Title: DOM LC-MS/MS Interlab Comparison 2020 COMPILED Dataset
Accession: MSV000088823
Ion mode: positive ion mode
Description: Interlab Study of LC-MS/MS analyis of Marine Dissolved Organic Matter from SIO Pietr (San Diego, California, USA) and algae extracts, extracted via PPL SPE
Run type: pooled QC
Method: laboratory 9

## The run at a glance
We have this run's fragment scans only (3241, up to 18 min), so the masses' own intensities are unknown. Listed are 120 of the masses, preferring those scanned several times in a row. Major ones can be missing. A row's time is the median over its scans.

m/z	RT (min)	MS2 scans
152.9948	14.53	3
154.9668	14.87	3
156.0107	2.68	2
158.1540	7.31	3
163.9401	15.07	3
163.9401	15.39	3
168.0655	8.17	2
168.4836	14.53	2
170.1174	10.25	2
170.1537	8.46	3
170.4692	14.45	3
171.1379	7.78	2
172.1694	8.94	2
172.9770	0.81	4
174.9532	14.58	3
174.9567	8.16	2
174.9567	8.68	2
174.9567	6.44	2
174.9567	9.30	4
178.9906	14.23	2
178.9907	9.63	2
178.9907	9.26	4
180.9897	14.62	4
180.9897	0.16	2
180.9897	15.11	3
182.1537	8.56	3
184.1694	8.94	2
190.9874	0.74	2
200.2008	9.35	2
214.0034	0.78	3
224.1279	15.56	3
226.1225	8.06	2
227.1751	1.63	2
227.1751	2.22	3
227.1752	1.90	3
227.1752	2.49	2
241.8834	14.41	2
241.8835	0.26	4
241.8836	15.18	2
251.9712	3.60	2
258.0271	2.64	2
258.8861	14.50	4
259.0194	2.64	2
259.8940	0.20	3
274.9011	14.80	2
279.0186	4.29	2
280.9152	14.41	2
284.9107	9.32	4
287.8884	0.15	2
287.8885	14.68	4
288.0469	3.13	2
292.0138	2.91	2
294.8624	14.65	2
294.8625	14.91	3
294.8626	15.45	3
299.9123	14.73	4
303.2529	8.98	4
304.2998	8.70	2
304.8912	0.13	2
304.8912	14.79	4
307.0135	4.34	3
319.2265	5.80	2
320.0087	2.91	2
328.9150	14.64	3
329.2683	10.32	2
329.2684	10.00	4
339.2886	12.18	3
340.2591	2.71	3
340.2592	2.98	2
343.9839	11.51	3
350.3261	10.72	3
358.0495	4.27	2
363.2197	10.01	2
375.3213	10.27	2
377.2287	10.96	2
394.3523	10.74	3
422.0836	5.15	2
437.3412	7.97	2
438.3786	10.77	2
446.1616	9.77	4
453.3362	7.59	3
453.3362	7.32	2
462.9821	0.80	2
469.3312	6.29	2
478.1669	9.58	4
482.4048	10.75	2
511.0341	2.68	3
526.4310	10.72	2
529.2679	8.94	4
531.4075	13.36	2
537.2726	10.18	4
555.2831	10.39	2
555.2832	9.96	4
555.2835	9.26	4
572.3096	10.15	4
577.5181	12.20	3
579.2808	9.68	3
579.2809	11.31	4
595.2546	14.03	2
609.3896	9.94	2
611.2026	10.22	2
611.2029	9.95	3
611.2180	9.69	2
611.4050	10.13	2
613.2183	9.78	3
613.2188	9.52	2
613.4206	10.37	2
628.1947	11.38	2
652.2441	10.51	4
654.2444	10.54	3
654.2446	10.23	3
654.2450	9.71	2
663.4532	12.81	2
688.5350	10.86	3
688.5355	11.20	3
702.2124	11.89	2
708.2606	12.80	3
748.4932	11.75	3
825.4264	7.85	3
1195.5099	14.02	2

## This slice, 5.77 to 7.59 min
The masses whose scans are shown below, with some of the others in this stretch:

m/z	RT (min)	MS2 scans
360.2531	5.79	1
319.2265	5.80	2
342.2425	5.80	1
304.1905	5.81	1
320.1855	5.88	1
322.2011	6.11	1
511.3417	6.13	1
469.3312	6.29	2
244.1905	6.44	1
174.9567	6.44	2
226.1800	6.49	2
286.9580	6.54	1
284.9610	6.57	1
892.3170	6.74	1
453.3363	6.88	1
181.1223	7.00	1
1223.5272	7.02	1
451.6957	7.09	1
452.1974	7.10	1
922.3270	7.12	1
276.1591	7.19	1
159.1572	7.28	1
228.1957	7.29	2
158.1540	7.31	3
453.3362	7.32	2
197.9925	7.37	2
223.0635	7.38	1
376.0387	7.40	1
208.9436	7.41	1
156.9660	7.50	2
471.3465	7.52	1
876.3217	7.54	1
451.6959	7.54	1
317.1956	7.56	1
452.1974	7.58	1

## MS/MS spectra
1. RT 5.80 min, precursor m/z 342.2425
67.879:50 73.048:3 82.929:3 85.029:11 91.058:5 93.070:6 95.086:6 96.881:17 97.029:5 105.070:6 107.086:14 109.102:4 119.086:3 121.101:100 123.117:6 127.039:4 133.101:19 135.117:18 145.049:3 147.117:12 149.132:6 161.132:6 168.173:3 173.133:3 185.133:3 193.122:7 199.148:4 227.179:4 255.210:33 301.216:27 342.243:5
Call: Composition C22H32NO2+; not identified further. Confidence 0.97.
Annotated peaks:
85.029 = C4H5O2+
93.070 = C7H9+
95.086 = C7H11+
97.029 = C5H5O2+
105.070 = C8H9+
107.086 = C8H11+
121.101 = C9H13+
123.117 = C9H15+
133.101 = C10H13+
135.117 = C10H15+
147.117 = C11H15+
149.132 = C11H17+
161.132 = C12H17+
193.122 = C12H17O2+
301.216 = C20H29O2+
342.243 = precursor

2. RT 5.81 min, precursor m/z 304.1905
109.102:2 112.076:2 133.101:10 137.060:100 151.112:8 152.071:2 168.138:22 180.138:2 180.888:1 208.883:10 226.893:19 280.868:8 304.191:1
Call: Composition C18H26NO3+; not identified further. Confidence 1.00. Class: Phenols.
Annotated peaks:
133.101 = C10H13+
137.060 = C8H9O2+
151.112 = C10H15O+
168.138 = C10H18NO+
304.191 = precursor

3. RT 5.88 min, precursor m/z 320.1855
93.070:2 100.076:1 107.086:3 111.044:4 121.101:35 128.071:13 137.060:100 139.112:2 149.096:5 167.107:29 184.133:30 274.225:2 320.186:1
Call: Composition C18H26NO4+; not identified further. Confidence 1.00. Class: Phenols.
Annotated peaks:
121.101 = C9H13+
128.071 = C6H10NO2+
137.060 = C8H9O2+
149.096 = C10H13O+
167.107 = C10H15O2+
184.133 = C10H18NO2+
320.186 = precursor

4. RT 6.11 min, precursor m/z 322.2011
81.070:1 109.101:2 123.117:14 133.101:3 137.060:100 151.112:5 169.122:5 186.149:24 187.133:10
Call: Ion C18H28NO4+, likely [M+H]+ of C18H27NO4; structure open. Confidence 0.97. Class: Phenols.
Candidates for C18H27NO4 [M+H]+, with the chance of each:
COc1cc(CNC(=O)CCCCC=CC(C)CO)ccc1O 0.08
COc1cc(CNC(=O)CCCCCCCC(C)=O)ccc1O (in silico) 0.07
COc1cc(CNC(=O)CCCCC2OC2C(C)C)ccc1O 0.05
not listed 0.80
Annotated peaks:
123.117 = C9H15+
137.060 = C8H9O2+
151.112 = C10H15O+
169.122 = C10H17O2+
186.149 = C10H20NO2+
187.133 = C10H19O3+

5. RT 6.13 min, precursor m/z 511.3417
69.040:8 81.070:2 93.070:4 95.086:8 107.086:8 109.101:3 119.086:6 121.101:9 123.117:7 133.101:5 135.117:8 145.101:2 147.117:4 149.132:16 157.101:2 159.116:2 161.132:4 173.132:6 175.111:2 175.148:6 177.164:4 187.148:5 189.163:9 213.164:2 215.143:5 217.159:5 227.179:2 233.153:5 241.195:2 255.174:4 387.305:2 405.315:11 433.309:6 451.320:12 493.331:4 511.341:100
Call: Composition C32H47O5+; not identified further. Confidence 1.00.
Annotated peaks:
81.070 = C6H9+
93.070 = C7H9+
95.086 = C7H11+
107.086 = C8H11+
109.101 = C8H13+
119.086 = C9H11+
121.101 = C9H13+
123.117 = C9H15+
133.101 = C10H13+
135.117 = C10H15+
145.101 = C11H13+
147.117 = C11H15+
149.132 = C11H17+
157.101 = C12H13+
159.116 = C12H15+
161.132 = C12H17+
173.132 = C13H17+
175.111 = C12H15O+
175.148 = C13H19+
177.164 = C13H21+
187.148 = C14H19+
189.163 = C14H21+
213.164 = C16H21+
215.143 = C15H19O+
217.159 = C15H21O+
227.179 = C17H23+
233.153 = C15H21O2+
241.195 = C18H25+
387.305 = C29H39+
405.315 = C29H41O+
493.331 = C32H45O4+
511.341 = precursor

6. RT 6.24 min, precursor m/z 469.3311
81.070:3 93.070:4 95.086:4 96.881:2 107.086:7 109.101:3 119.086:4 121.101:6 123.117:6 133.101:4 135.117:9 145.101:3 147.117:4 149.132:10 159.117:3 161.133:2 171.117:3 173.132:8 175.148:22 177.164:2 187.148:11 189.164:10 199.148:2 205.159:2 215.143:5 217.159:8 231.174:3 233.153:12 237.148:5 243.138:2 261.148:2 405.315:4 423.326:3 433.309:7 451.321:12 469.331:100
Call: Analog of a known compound (C=C(C)C1CCC2(C(=O)O)CCC3(C)C(CCC4C5(C)CCC(=O)C(C)(C)C5C(O)CC43C)C12); mass difference -2.0157, -H2. So [M+H]+ of C30H44O4. Treat the relationship as a lead only.
Annotated peaks:
81.070 = C6H9+
93.070 = C7H9+
95.086 = C7H11+
107.086 = C8H11+
109.101 = C8H13+
119.086 = C9H11+
121.101 = C9H13+
123.117 = C9H15+
133.101 = C10H13+
135.117 = C10H15+
145.101 = C11H13+
147.117 = C11H15+
149.132 = C11H17+
159.117 = C12H15+
161.133 = C12H17+
171.117 = C13H15+
173.132 = C13H17+
175.148 = C13H19+
177.164 = C13H21+
187.148 = C14H19+
189.164 = C14H21+
199.148 = C15H19+
205.159 = C14H21O+
215.143 = C15H19O+
217.159 = C15H21O+
231.174 = C16H23O+
405.315 = C29H41O+
451.321 = C30H43O3+
469.331 = precursor

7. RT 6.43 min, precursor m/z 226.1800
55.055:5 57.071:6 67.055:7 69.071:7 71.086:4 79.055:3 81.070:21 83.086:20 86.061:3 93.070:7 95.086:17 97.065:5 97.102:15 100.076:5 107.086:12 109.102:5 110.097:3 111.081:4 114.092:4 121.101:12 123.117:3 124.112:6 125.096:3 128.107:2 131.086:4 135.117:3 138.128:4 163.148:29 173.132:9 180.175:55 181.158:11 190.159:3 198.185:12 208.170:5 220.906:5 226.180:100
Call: Composition C13H24NO2+; not identified further. Confidence 1.00.
Annotated peaks:
55.055 = C4H7+
57.071 = C4H9+
67.055 = C5H7+
69.071 = C5H9+
71.086 = C5H11+
79.055 = C6H7+
81.070 = C6H9+
83.086 = C6H11+
86.061 = C4H8NO+
93.070 = C7H9+
95.086 = C7H11+
97.065 = C6H9O+
97.102 = C7H13+
100.076 = C5H10NO+
107.086 = C8H11+
109.102 = C8H13+
110.097 = C7H12N+
111.081 = C7H11O+
114.092 = C6H12NO+
121.101 = C9H13+
123.117 = C9H15+
124.112 = C8H14N+
125.096 = C8H13O+
128.107 = C7H14NO+
131.086 = C10H11+
135.117 = C10H15+
138.128 = C9H16N+
163.148 = C12H19+
173.132 = C13H17+
180.175 = C12H22N+
181.158 = C12H21O+
190.159 = C13H20N+
198.185 = C12H24NO+
208.170 = C13H22NO+
226.180 = precursor

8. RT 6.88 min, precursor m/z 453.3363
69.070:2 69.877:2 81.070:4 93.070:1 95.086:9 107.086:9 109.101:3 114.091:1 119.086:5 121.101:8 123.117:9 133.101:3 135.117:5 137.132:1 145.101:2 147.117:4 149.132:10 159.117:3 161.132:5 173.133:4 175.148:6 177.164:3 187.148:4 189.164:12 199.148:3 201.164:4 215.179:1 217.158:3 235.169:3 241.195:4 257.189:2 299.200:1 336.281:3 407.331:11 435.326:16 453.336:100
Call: Composition C30H45O3+; not identified further. Confidence 1.00. Class: Prenol lipids.
Annotated peaks:
69.070 = C5H9+
81.070 = C6H9+
93.070 = C7H9+
95.086 = C7H11+
107.086 = C8H11+
109.101 = C8H13+
119.086 = C9H11+
121.101 = C9H13+
123.117 = C9H15+
133.101 = C10H13+
135.117 = C10H15+
137.132 = C10H17+
145.101 = C11H13+
147.117 = C11H15+
149.132 = C11H17+
159.117 = C12H15+
161.132 = C12H17+
173.133 = C13H17+
175.148 = C13H19+
177.164 = C13H21+
187.148 = C14H19+
189.164 = C14H21+
199.148 = C15H19+
201.164 = C15H21+
217.158 = C15H21O+
235.169 = C15H23O2+
241.195 = C18H25+
299.200 = C20H27O2+
336.281 = C25H36+•
407.331 = C29H43O+
435.326 = C30H43O2+
453.336 = precursor

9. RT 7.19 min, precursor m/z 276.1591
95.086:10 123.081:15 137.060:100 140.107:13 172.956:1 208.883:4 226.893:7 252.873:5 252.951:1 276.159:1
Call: Ion C16H22NO3+, likely [M+H]+ of C16H21NO3; structure open. Confidence 0.96. Class: Phenols.
Annotated peaks:
95.086 = C7H11+
123.081 = C8H11O+
137.060 = C8H9O2+
140.107 = C8H14NO+
276.159 = precursor

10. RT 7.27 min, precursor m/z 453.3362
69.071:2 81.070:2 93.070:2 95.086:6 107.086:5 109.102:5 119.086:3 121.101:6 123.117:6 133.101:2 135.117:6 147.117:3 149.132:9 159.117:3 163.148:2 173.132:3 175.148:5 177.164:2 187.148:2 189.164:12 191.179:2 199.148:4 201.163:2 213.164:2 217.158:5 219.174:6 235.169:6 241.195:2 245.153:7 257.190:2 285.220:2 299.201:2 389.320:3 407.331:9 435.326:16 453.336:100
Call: Composition C30H45O3+; not identified further. Confidence 1.00.
Annotated peaks:
69.071 = C5H9+
81.070 = C6H9+
93.070 = C7H9+
95.086 = C7H11+
107.086 = C8H11+
109.102 = C8H13+
119.086 = C9H11+
121.101 = C9H13+
123.117 = C9H15+
133.101 = C10H13+
135.117 = C10H15+
147.117 = C11H15+
149.132 = C11H17+
159.117 = C12H15+
163.148 = C12H19+
173.132 = C13H17+
175.148 = C13H19+
177.164 = C13H21+
187.148 = C14H19+
189.164 = C14H21+
191.179 = C14H23+
199.148 = C15H19+
201.163 = C15H21+
213.164 = C16H21+
217.158 = C15H21O+
219.174 = C15H23O+
235.169 = C15H23O2+
241.195 = C18H25+
245.153 = C16H21O2+
257.190 = C18H25O+
299.201 = C20H27O2+
389.320 = C29H41+
407.331 = C29H43O+
435.326 = C30H43O2+
453.336 = precursor

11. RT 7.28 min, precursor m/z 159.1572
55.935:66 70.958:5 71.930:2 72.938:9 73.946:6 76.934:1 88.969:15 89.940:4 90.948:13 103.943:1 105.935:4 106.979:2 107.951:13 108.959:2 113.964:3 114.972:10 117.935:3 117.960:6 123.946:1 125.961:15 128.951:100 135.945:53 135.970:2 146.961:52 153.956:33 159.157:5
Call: Best ion formula, uncertain: C9H20NO+. What was isolated is the M+1 isotope of that ion.

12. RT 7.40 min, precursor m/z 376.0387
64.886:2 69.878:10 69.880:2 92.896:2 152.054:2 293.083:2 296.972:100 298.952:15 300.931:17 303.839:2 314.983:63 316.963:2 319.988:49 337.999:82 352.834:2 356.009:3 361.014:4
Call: Reads as inorganic or metal-containing ion. Confidence 0.80.

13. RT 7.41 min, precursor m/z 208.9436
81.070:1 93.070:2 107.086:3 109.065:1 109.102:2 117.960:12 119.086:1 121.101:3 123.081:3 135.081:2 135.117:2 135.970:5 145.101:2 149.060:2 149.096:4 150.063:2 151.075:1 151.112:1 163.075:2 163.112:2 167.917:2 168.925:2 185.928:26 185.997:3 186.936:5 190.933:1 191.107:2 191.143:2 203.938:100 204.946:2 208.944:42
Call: Reads as inorganic or metal-containing ion. Confidence 0.80.

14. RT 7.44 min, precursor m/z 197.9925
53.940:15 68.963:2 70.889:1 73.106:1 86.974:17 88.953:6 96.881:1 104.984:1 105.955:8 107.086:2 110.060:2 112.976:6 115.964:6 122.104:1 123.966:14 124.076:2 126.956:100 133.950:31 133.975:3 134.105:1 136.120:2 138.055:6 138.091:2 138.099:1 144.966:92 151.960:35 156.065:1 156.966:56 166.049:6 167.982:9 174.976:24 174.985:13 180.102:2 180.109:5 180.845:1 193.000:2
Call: Reads as inorganic or metal-containing ion. Confidence 0.80.

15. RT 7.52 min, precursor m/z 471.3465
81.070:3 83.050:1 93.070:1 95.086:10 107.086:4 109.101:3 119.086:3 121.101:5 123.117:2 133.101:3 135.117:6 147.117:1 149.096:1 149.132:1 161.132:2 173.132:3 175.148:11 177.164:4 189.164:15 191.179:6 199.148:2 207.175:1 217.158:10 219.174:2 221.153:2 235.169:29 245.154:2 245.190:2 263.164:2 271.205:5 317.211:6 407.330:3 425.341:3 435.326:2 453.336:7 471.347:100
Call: C30H46O4, seen as [M+H]+. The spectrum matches enoxolone, O=C1C=C2C3CC(C)(C(=O)O)CCC3(C)CCC2(C)C2(C)CCC3C(C)(C)C(O)CCC3(C)C12 (MSI level 2). Ambiguous: CC1(C(=O)O)CCC2(C)CCC3(C)C(=C2C1)CC(=O)C1C2(C)CCC(O)C(C)(C)C2CCC13C fits too.
Annotated peaks:
95.086 = C7H11+
107.086 = C8H11+
109.101 = C8H13+
119.086 = C9H11+
121.101 = C9H13+
123.117 = C9H15+
133.101 = C10H13+
135.117 = C10H15+
149.096 = C10H13O+
149.132 = C11H17+
161.132 = C12H17+
173.132 = C13H17+
175.148 = C13H19+
177.164 = C13H21+
189.164 = C14H21+
191.179 = C14H23+
199.148 = C15H19+
207.175 = C14H23O+
217.158 = C15H21O+
221.153 = C14H21O2+
235.169 = C15H23O2+
245.190 = C17H25O+
271.205 = C19H27O+
317.211 = C20H29O3+
453.336 = C30H45O3+
471.347 = precursor

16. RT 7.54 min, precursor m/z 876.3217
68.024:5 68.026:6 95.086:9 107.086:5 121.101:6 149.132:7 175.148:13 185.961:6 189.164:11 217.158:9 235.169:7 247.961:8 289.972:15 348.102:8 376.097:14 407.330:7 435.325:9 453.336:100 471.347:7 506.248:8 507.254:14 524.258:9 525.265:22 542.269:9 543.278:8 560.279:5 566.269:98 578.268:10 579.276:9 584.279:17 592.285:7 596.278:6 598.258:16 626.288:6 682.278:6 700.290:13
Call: Precursor loses C6H8O6 to 700.290. No formula scored well. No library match.

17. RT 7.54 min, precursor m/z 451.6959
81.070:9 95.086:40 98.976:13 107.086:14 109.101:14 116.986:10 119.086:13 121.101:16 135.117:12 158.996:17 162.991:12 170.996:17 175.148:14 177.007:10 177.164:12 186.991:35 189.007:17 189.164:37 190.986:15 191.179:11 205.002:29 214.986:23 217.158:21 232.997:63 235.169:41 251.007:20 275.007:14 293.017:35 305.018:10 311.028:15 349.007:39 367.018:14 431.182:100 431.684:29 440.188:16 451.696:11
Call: No formula scored well. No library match.

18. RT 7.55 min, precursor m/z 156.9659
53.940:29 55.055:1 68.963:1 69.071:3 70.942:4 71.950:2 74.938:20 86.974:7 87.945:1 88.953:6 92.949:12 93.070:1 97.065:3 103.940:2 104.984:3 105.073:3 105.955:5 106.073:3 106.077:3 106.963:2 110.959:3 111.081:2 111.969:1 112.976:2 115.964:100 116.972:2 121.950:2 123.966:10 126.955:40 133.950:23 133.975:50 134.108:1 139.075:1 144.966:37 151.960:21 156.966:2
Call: Reads as inorganic or metal-containing ion. Confidence 0.80.

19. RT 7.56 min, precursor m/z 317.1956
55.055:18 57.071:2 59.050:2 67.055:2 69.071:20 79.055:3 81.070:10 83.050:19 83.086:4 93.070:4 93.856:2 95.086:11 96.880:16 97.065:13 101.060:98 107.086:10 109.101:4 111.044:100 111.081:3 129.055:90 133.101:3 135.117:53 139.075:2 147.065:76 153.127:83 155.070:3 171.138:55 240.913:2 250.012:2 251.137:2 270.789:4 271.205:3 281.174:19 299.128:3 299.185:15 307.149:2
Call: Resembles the [M+H]+ spectrum of 3-hydroxydecanoyl glutamic acid (CCCCCCCC(O)CC(=O)NC(CCC(=O)O)C(=O)O, m/z 318.1911); the precursor differs by +CH -N. Likely C16H28O6, observed as [M+H]+. The scaffold is a hypothesis.
Annotated peaks:
55.055 = C4H7+
57.071 = C4H9+
69.071 = C5H9+
79.055 = C6H7+
81.070 = C6H9+
83.050 = C5H7O+
83.086 = C6H11+
93.070 = C7H9+
95.086 = C7H11+
97.065 = C6H9O+
101.060 = C5H9O2+
107.086 = C8H11+
109.101 = C8H13+
129.055 = C6H9O3+
135.117 = C10H15+
147.065 = C6H11O4+
153.127 = C10H17O+

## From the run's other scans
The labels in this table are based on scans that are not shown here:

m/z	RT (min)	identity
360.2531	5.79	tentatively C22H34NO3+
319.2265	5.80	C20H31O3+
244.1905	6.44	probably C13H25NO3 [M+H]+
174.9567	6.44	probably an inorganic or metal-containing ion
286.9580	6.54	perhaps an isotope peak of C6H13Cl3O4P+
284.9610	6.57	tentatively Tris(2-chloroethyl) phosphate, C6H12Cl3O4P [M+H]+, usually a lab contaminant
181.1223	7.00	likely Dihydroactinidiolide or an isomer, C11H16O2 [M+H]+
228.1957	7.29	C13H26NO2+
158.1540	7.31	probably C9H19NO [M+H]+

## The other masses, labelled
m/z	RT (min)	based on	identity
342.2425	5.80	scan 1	C22H32NO2+
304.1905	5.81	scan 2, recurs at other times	C18H26NO3+ (perhaps background, or a peak's tail)
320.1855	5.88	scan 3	C18H26NO4+
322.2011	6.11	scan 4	probably C18H27NO4 [M+H]+
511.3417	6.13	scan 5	C32H47O5+
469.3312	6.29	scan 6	probably C30H44O4 [M+H]+
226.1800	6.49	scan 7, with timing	probably [M+H-H2O]+ of the molecule that gives 244.1905 (C13H25NO3)
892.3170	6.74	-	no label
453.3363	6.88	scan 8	C30H45O3+
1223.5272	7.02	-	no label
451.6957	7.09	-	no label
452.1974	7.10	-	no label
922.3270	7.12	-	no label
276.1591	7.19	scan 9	probably C16H21NO3 [M+H]+
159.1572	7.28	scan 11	perhaps an isotope peak of C9H20NO+
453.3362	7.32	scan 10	C30H45O3+
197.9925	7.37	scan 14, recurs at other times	probably an inorganic or metal-containing ion (perhaps background, or a peak's tail)
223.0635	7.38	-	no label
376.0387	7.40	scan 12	probably an inorganic or metal-containing ion
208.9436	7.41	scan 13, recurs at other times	probably an inorganic or metal-containing ion (perhaps background, or a peak's tail)
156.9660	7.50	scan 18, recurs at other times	probably an inorganic or metal-containing ion (perhaps background, or a peak's tail)
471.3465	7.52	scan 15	putatively enoxolone or an isomer, C30H46O4 [M+H]+
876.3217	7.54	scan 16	no label
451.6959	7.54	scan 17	no label
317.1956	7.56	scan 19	probably C16H28O6 [M+H]+
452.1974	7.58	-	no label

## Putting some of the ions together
- At 6.44 min, 2 masses probably come from one molecule, C13H25NO3: 244.1905 [M+H]+ and 226.1800 [M+H-H2O]+.